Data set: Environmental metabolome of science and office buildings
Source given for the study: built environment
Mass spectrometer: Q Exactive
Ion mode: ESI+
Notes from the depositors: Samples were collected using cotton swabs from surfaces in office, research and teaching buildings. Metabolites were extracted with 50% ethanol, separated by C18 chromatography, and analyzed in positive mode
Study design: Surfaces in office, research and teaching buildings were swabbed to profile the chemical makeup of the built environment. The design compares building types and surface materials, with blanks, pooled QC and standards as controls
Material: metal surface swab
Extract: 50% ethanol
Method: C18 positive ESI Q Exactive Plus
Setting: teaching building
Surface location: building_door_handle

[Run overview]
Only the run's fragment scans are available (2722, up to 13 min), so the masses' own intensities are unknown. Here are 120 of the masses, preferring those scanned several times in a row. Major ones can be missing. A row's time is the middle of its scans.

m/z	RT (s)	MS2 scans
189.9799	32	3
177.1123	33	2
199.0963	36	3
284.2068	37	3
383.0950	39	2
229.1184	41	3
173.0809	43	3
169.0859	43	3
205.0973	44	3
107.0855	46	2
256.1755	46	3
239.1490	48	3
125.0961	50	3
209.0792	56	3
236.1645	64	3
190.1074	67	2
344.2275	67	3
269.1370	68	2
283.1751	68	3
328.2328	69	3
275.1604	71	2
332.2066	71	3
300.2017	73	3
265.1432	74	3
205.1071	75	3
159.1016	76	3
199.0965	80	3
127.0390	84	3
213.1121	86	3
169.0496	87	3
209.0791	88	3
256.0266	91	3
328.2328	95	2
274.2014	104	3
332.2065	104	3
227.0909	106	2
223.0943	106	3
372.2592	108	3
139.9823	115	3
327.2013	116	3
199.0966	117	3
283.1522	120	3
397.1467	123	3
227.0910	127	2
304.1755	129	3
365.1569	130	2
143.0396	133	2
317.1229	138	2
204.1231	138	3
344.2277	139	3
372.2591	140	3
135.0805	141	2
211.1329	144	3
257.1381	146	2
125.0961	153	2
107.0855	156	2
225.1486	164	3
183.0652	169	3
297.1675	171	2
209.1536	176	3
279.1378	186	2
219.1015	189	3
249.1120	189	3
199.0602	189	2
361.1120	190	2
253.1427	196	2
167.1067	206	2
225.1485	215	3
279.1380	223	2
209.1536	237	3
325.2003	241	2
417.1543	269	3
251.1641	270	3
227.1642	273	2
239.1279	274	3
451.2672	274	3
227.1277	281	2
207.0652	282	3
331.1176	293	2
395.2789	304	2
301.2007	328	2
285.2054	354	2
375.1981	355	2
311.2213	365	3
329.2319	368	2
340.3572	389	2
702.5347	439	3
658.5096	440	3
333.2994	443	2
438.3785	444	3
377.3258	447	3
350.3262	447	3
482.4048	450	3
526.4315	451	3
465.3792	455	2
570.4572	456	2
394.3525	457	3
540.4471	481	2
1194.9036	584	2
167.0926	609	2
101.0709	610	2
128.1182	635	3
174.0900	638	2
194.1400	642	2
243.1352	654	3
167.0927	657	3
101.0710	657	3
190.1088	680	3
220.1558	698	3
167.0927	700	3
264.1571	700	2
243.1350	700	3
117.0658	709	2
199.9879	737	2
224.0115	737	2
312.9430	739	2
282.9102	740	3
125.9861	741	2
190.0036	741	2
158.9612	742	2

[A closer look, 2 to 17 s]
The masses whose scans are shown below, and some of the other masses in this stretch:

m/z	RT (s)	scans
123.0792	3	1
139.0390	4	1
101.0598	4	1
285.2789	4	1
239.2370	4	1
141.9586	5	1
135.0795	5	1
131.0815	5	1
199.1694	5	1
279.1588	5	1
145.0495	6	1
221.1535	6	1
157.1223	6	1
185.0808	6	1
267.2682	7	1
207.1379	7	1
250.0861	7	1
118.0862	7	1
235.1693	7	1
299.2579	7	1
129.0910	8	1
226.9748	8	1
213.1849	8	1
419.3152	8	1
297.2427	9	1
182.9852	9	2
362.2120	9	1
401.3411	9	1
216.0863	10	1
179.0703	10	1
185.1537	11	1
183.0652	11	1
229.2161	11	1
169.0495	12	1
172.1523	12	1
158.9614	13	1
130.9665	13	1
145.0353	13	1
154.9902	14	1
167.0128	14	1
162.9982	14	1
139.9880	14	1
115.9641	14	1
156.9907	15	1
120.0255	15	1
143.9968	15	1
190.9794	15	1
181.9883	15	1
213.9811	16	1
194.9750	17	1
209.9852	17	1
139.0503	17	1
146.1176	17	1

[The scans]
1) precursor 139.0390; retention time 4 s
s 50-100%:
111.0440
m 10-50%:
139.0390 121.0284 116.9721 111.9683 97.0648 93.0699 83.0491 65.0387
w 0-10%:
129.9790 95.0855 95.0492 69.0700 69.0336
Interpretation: Likely formula C7H6O3 ([M+H]+, ion C7H7O3+).
Peak assignments:
139.0390 = precursor
121.0284 = C7H5O2+ (H2O lost)
111.0440 = C6H7O2+ (CO lost)
95.0492 = C6H7O+ (CO2 lost)
83.0491 = C5H7O+ (C2O2 lost)
69.0336 = C4H5O+ (C3H2O2 lost)
65.0387 = C5H5+ (C2H2O3 lost)
Ranked candidates for C7H6O3 [M+H]+:
COC1=CC(=O)C=CC1=O: 0.13
4-methoxycyclohexa-3,5-diene-1,2-dione, COC1=CC(=O)C(=O)C=C1: 0.09
3-methoxy-[1,2]benzoquinone, COC1=CC=CC(=O)C1=O: 0.07
2-hydroxy-5-methylcyclohexa-2,5-diene-1,4-dione, CC1=CC(=O)C(O)=CC1=O: 0.05
4-(hydroxymethyl)cyclohexa-3,5-diene-1,2-dione, O=C1C=CC(CO)=CC1=O: 0.04
other: 0.62

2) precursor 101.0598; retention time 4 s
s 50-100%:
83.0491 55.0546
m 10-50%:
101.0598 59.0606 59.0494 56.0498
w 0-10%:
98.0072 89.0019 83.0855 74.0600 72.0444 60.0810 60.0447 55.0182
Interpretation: Likely formula C5H8O2 ([M+H]+, ion C5H9O2+).
Peak assignments:
101.0598 = precursor
83.0491 = C5H7O+ (H2O lost)
59.0494 = C3H7O+ (C2H2O lost)
55.0546 = C4H7+ (CH2O2 lost)
55.0182 = C3H3O+ (C2H6O lost)
Ranked candidates for C5H8O2 [M+H]+:
5-valerolactone, O=C1CCCCO1: 0.25
pent-2-enoic acid, CCC=CC(=O)O: 0.11
4-ethyloxetan-2-one, CCC1CC(=O)O1: 0.03
Cyclobutanecarboxylic acid, O=C(O)C1CCC1: 0.03
other: 0.58

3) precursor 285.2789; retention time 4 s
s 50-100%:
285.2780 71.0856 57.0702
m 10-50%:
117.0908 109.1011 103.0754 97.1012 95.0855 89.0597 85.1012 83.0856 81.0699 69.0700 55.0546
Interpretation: [M+H]+ of C18H36O2; a weak lead is stearic acid, CCCCCCCCCCCCCCCCCC(=O)O or something close to it. Likely class: Fatty Acyls.
Peak assignments:
285.2780 = precursor
117.0908 = C6H13O2+
109.1011 = C8H13+
103.0754 = C5H11O2+
97.1012 = C7H13+
95.0855 = C7H11+
85.1012 = C6H13+
83.0856 = C6H11+
81.0699 = C6H9+
71.0856 = C5H11+
69.0700 = C5H9+
57.0702 = C4H9+
55.0546 = C4H7+

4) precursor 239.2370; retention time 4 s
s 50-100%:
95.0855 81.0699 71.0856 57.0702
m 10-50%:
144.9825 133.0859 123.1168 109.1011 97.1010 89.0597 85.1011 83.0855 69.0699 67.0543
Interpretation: Composition C16H31O+; not identified further. Likely class: Fatty Acyls.
Peak assignments:
123.1168 = C9H15+
109.1011 = C8H13+
97.1010 = C7H13+
95.0855 = C7H11+
85.1011 = C6H13+
83.0855 = C6H11+
81.0699 = C6H9+
71.0856 = C5H11+
69.0699 = C5H9+
67.0543 = C5H7+
57.0702 = C4H9+

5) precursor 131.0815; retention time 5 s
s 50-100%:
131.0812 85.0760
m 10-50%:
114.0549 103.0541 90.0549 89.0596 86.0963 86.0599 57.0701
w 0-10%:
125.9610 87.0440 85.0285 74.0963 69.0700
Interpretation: Composition C5H11N2O2+; not identified further.
Peak assignments:
131.0812 = precursor
114.0549 = C5H8NO2+ (NH3 lost)
90.0549 = C3H8NO2+ (C2H3N lost)
89.0596 = C4H9O2+ (CH2N2 lost)
87.0440 = C4H7O2+ (CH4N2 lost)
86.0599 = C4H8NO+ (CH3NO lost)
85.0760 = C4H9N2+ (CH2O2 lost)
85.0285 = C4H5O2+ (CH6N2 lost)
57.0701 = C4H9+ (CH2N2O2 lost)

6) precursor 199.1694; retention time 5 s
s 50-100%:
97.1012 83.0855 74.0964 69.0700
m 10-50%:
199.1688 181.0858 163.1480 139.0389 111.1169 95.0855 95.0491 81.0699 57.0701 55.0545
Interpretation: Composition C12H23O2+; not identified further.
Peak assignments:
199.1688 = precursor
163.1480 = C12H19+ (2 H2O lost)
111.1169 = C8H15+ (C4H8O2 lost)
97.1012 = C7H13+
95.0855 = C7H11+
95.0491 = C6H7O+
83.0855 = C6H11+
81.0699 = C6H9+
69.0700 = C5H9+
57.0701 = C4H9+
55.0545 = C4H7+

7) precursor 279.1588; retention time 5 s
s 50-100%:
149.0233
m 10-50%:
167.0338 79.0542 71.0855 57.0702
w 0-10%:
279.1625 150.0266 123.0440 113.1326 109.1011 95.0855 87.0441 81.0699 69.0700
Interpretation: Composition C16H23O4+; not identified further. Likely class: Benzene and substituted derivatives.
Peak assignments:
167.0338 = C8H7O4+
149.0233 = C8H5O3+
113.1326 = C8H17+
79.0542 = C6H7+
71.0855 = C5H11+
57.0702 = C4H9+

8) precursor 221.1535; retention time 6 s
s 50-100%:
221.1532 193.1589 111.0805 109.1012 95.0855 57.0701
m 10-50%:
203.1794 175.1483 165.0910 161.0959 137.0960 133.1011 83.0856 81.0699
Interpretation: Composition C14H21O2+; not identified further.
Peak assignments:
221.1532 = precursor
193.1589 = C13H21O+ (CO lost)
175.1483 = C13H19+ (CH2O2 lost)
165.0910 = C10H13O2+ (C4H8 lost)
161.0959 = C11H13O+ (C3H8O lost)
137.0960 = C9H13O+ (C5H8O lost)
133.1011 = C10H13+ (C4H8O2 lost)
111.0805 = C7H11O+
109.1012 = C8H13+
95.0855 = C7H11+
83.0856 = C6H11+
81.0699 = C6H9+
57.0701 = C4H9+

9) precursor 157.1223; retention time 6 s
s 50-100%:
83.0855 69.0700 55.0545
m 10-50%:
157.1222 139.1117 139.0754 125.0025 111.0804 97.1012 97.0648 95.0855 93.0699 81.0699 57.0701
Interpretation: Likely formula C9H16O2 ([M+H]+, ion C9H17O2+). Likely class: Lactones.
Peak assignments:
157.1222 = precursor
139.1117 = C9H15O+ (H2O lost)
111.0804 = C7H11O+ (C2H6O lost)
97.1012 = C7H13+ (C2H4O2 lost)
97.0648 = C6H9O+ (C3H8O lost)
95.0855 = C7H11+ (C2H6O2 lost)
93.0699 = C7H9+
83.0855 = C6H11+ (C3H6O2 lost)
81.0699 = C6H9+ (C3H8O2 lost)
69.0700 = C5H9+ (C4H8O2 lost)
57.0701 = C4H9+
55.0545 = C4H7+
Ranked candidates for C9H16O2 [M+H]+:
Hept-trans-2-en-1-yl acetate, CCCCC=CCOC(C)=O: 0.07
hex-2-en-1-yl propanoate, CCCC=CCOC(=O)CC: 0.06
Delta-nonalactone, CCCCC1CCCC(=O)O1: 0.04
Allyl hexanoate, C=CCOC(=O)CCCCC: 0.03
other: 0.80

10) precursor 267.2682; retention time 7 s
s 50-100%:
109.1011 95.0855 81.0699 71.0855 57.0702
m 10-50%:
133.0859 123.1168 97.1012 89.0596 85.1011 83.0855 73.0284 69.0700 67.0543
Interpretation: Comes out with scan 3, and the two masses fit one molecule, C18H36O2, as [M+H]+ there and [M+H-H2O]+ here. So this ion is probably C18H35O+.
Peak assignments:
123.1168 = C9H15+
109.1011 = C8H13+
97.1012 = C7H13+
95.0855 = C7H11+
85.1011 = C6H13+
83.0855 = C6H11+
81.0699 = C6H9+
71.0855 = C5H11+
69.0700 = C5H9+
67.0543 = C5H7+
57.0702 = C4H9+
Ranked candidates for C18H34O [M+H]+:
octadec-1-yn-3-ol, C#CC(O)CCCCCCCCCCCCCCC: 0.05
octadec-1-en-5-one, C=CCCC(=O)CCCCCCCCCCCCC: 0.05
octadec-17-en-6-one, C=CCCCCCCCCCCC(=O)CCCCC: 0.04
other: 0.86

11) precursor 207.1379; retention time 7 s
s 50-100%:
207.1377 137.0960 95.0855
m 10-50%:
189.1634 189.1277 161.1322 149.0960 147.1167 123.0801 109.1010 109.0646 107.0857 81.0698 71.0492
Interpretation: Composition C13H19O2+; not identified further.
Peak assignments:
207.1377 = precursor
189.1277 = C13H17O+ (H2O lost)
161.1322 = C12H17+ (CH2O2 lost)
149.0960 = C10H13O+ (C3H6O lost)
147.1167 = C11H15+ (C2H4O2 lost)
137.0960 = C9H13O+ (C4H6O lost)
123.0801 = C8H11O+ (C5H8O lost)
109.1010 = C8H13+ (C5H6O2 lost)
109.0646 = C7H9O+ (C6H10O lost)
107.0857 = C8H11+
95.0855 = C7H11+
81.0698 = C6H9+
71.0492 = C4H7O+

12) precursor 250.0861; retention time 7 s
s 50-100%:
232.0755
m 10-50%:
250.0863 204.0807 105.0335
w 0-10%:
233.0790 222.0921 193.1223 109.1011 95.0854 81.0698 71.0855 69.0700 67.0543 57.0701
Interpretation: Composition C16H12NO2+; not identified further.
Peak assignments:
250.0863 = precursor
232.0755 = C16H10NO+ (H2O lost)
222.0921 = C15H12NO+ (CO lost)
204.0807 = C15H10N+ (CH2O2 lost)
105.0335 = C7H5O+

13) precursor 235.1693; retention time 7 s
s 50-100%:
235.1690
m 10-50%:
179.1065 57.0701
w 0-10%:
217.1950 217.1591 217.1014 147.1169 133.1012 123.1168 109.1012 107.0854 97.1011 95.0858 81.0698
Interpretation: Composition C15H23O2+; not identified further.
Peak assignments:
235.1690 = precursor
217.1591 = C15H21O+ (H2O lost)
179.1065 = C11H15O2+ (C4H8 lost)
147.1169 = C11H15+ (C4H8O2 lost)
133.1012 = C10H13+
123.1168 = C9H15+
109.1012 = C8H13+
107.0854 = C8H11+
97.1011 = C7H13+
95.0858 = C7H11+
81.0698 = C6H9+
57.0701 = C4H9+

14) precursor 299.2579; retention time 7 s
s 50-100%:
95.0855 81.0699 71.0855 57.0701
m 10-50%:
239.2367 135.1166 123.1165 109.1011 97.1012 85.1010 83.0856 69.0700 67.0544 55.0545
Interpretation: Composition C18H35O3+; not identified further. Likely class: Glycerolipids.
Peak assignments:
239.2367 = C16H31O+ (C2H4O2 lost)
135.1166 = C10H15+
123.1165 = C9H15+
109.1011 = C8H13+
97.1012 = C7H13+
95.0855 = C7H11+
85.1010 = C6H13+
83.0856 = C6H11+
81.0699 = C6H9+
71.0855 = C5H11+
69.0700 = C5H9+
67.0544 = C5H7+
57.0701 = C4H9+
55.0545 = C4H7+

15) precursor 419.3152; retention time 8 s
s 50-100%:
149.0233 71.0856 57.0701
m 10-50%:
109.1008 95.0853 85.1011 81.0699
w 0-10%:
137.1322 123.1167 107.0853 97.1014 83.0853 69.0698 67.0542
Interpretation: Composition C26H43O4+; not identified further. Likely class: Benzene and substituted derivatives.
Peak assignments:
149.0233 = C8H5O3+
137.1322 = C10H17+
123.1167 = C9H15+
109.1008 = C8H13+
107.0853 = C8H11+
97.1014 = C7H13+
95.0853 = C7H11+
85.1011 = C6H13+
83.0853 = C6H11+
81.0699 = C6H9+
71.0856 = C5H11+
69.0698 = C5H9+
67.0542 = C5H7+
57.0701 = C4H9+

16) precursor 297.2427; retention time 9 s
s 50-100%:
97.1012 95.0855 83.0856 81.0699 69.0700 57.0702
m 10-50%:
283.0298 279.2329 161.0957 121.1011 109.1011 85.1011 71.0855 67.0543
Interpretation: Composition C18H33O3+; not identified further.
Peak assignments:
279.2329 = C18H31O2+ (H2O lost)
161.0957 = C11H13O+
121.1011 = C9H13+
109.1011 = C8H13+
97.1012 = C7H13+
95.0855 = C7H11+
85.1011 = C6H13+
83.0856 = C6H11+
81.0699 = C6H9+
71.0855 = C5H11+
69.0700 = C5H9+
67.0543 = C5H7+
57.0702 = C4H9+

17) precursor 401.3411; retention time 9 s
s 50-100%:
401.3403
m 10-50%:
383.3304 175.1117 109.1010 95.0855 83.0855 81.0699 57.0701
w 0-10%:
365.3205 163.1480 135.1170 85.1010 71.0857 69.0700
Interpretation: Composition C27H45O2+; not identified further. Likely class: Steroids and steroid derivatives.
Peak assignments:
401.3403 = precursor
383.3304 = C27H43O+ (H2O lost)
365.3205 = C27H41+ (2 H2O lost)
175.1117 = C12H15O+
163.1480 = C12H19+
135.1170 = C10H15+
109.1010 = C8H13+
95.0855 = C7H11+
85.1010 = C6H13+
83.0855 = C6H11+
81.0699 = C6H9+
71.0857 = C5H11+
69.0700 = C5H9+
57.0701 = C4H9+

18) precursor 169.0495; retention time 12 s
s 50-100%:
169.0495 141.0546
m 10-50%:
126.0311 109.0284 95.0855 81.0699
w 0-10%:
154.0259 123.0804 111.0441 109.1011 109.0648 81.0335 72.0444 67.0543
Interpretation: Likely formula C8H8O4 ([M+H]+, ion C8H9O4+).
Peak assignments:
169.0495 = precursor
141.0546 = C7H9O3+ (CO lost)
126.0311 = C6H6O3+•
111.0441 = C6H7O2+ (C2H2O2 lost)
109.0284 = C6H5O2+ (C2H4O2 lost)
81.0699 = C6H9+ (C2O4 lost)
81.0335 = C5H5O+ (C3H4O3 lost)
67.0543 = C5H7+
Ranked candidates for C8H8O4 [M+H]+:
2,6-Dimethoxyquinone, COC1=CC(=O)C=C(OC)C1=O: 0.16
2,5-Dimethoxy-1,4-benzoquinone, COC1=CC(=O)C(OC)=CC1=O: 0.13
3,5-dimethoxycyclohexa-3,5-diene-1,2-dione, COC1=CC(=O)C(=O)C(OC)=C1: 0.04
4,5-dimethoxycyclohexa-3,5-diene-1,2-dione, COC1=CC(=O)C(=O)C=C1OC: 0.03
other: 0.64

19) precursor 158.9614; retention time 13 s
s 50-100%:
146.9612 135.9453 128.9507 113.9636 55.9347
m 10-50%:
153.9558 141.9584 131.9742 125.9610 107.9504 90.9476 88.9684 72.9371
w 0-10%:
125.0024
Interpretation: Likely salt cluster ion.

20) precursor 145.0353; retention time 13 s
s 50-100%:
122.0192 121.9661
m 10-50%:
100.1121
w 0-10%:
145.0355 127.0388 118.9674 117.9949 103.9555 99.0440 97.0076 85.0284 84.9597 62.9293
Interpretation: Small ions: 99.0440 C5H7O2+.

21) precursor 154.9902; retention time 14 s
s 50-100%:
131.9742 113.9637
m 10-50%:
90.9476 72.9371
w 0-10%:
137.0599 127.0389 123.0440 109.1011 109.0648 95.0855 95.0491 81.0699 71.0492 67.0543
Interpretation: Likely inorganic or metal-containing ion.

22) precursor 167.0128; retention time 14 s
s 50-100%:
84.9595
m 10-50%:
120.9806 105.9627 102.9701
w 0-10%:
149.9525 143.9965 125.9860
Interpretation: Likely inorganic or metal-containing ion.

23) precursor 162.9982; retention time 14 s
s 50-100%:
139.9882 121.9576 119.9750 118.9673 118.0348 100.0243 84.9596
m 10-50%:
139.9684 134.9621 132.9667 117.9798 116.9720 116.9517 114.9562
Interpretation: Likely inorganic or metal-containing ion.

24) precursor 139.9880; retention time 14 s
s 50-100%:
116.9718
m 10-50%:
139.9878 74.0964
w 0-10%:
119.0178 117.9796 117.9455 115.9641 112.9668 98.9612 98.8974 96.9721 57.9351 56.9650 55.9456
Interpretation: Likely inorganic or metal-containing ion.

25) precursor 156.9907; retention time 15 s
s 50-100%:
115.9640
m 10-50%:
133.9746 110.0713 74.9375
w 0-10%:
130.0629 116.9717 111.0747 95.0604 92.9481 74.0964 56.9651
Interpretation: Likely inorganic or metal-containing ion.

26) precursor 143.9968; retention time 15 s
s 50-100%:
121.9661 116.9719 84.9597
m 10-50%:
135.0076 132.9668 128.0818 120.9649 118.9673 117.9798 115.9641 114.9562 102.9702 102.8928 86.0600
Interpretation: Likely inorganic or metal-containing ion.

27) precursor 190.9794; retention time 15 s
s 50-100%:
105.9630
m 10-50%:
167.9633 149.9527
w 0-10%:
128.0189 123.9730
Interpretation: Likely inorganic or metal-containing ion.

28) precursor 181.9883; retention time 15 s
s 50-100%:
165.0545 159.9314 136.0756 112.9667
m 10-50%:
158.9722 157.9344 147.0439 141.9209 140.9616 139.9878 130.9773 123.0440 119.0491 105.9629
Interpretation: Likely inorganic or metal-containing ion.

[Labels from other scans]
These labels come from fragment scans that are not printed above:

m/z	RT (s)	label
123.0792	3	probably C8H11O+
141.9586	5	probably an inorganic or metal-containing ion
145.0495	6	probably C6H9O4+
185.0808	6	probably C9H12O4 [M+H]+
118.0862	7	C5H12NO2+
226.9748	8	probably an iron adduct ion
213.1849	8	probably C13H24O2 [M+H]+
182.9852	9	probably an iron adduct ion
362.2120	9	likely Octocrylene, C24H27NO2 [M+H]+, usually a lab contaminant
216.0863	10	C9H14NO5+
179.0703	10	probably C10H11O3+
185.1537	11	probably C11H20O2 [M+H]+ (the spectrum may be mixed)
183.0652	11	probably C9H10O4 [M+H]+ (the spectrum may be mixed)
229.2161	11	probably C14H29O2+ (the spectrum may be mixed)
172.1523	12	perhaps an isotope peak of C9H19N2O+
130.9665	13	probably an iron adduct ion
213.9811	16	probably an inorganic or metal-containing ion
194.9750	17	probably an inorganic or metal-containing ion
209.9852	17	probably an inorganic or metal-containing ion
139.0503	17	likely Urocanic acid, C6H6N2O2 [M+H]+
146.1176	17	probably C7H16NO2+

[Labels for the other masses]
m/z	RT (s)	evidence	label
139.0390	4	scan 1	probably C7H6O3 [M+H]+
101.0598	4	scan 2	probably C5H8O2 [M+H]+
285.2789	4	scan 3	tentatively stearic acid or an isomer, C18H36O2 [M+H]+
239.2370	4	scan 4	C16H31O+
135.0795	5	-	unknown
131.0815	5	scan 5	C5H11N2O2+
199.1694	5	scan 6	C12H23O2+
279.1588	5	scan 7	C16H23O4+
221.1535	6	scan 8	C14H21O2+
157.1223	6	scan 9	probably C9H16O2 [M+H]+
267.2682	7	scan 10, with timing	probably [M+H-H2O]+ of the molecule that gives 285.2789 (tentatively stearic acid or an isomer)
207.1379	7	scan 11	C13H19O2+
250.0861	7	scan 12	C16H12NO2+
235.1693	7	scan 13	C15H23O2+
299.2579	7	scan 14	C18H35O3+
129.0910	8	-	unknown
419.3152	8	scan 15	C26H43O4+
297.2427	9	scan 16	C18H33O3+
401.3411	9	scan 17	C27H45O2+
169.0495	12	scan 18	probably C8H8O4 [M+H]+
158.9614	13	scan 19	probably a salt cluster ion
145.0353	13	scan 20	unknown
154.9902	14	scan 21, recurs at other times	probably an inorganic or metal-containing ion (perhaps background, or a peak's tail)
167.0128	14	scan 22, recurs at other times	probably an inorganic or metal-containing ion (perhaps background, or a peak's tail)
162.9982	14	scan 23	probably an inorganic or metal-containing ion
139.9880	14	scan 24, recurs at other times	probably an inorganic or metal-containing ion (perhaps background, or a peak's tail)
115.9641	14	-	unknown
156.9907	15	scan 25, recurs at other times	probably an inorganic or metal-containing ion (perhaps background, or a peak's tail)
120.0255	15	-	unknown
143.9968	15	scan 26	probably an inorganic or metal-containing ion
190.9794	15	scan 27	probably an inorganic or metal-containing ion
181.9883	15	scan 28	probably an inorganic or metal-containing ion

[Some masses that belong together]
- At 4 s, 2 masses probably come from one molecule, tentatively stearic acid or an isomer (C18H36O2): 285.2789 [M+H]+ and 267.2682 [M+H-H2O]+.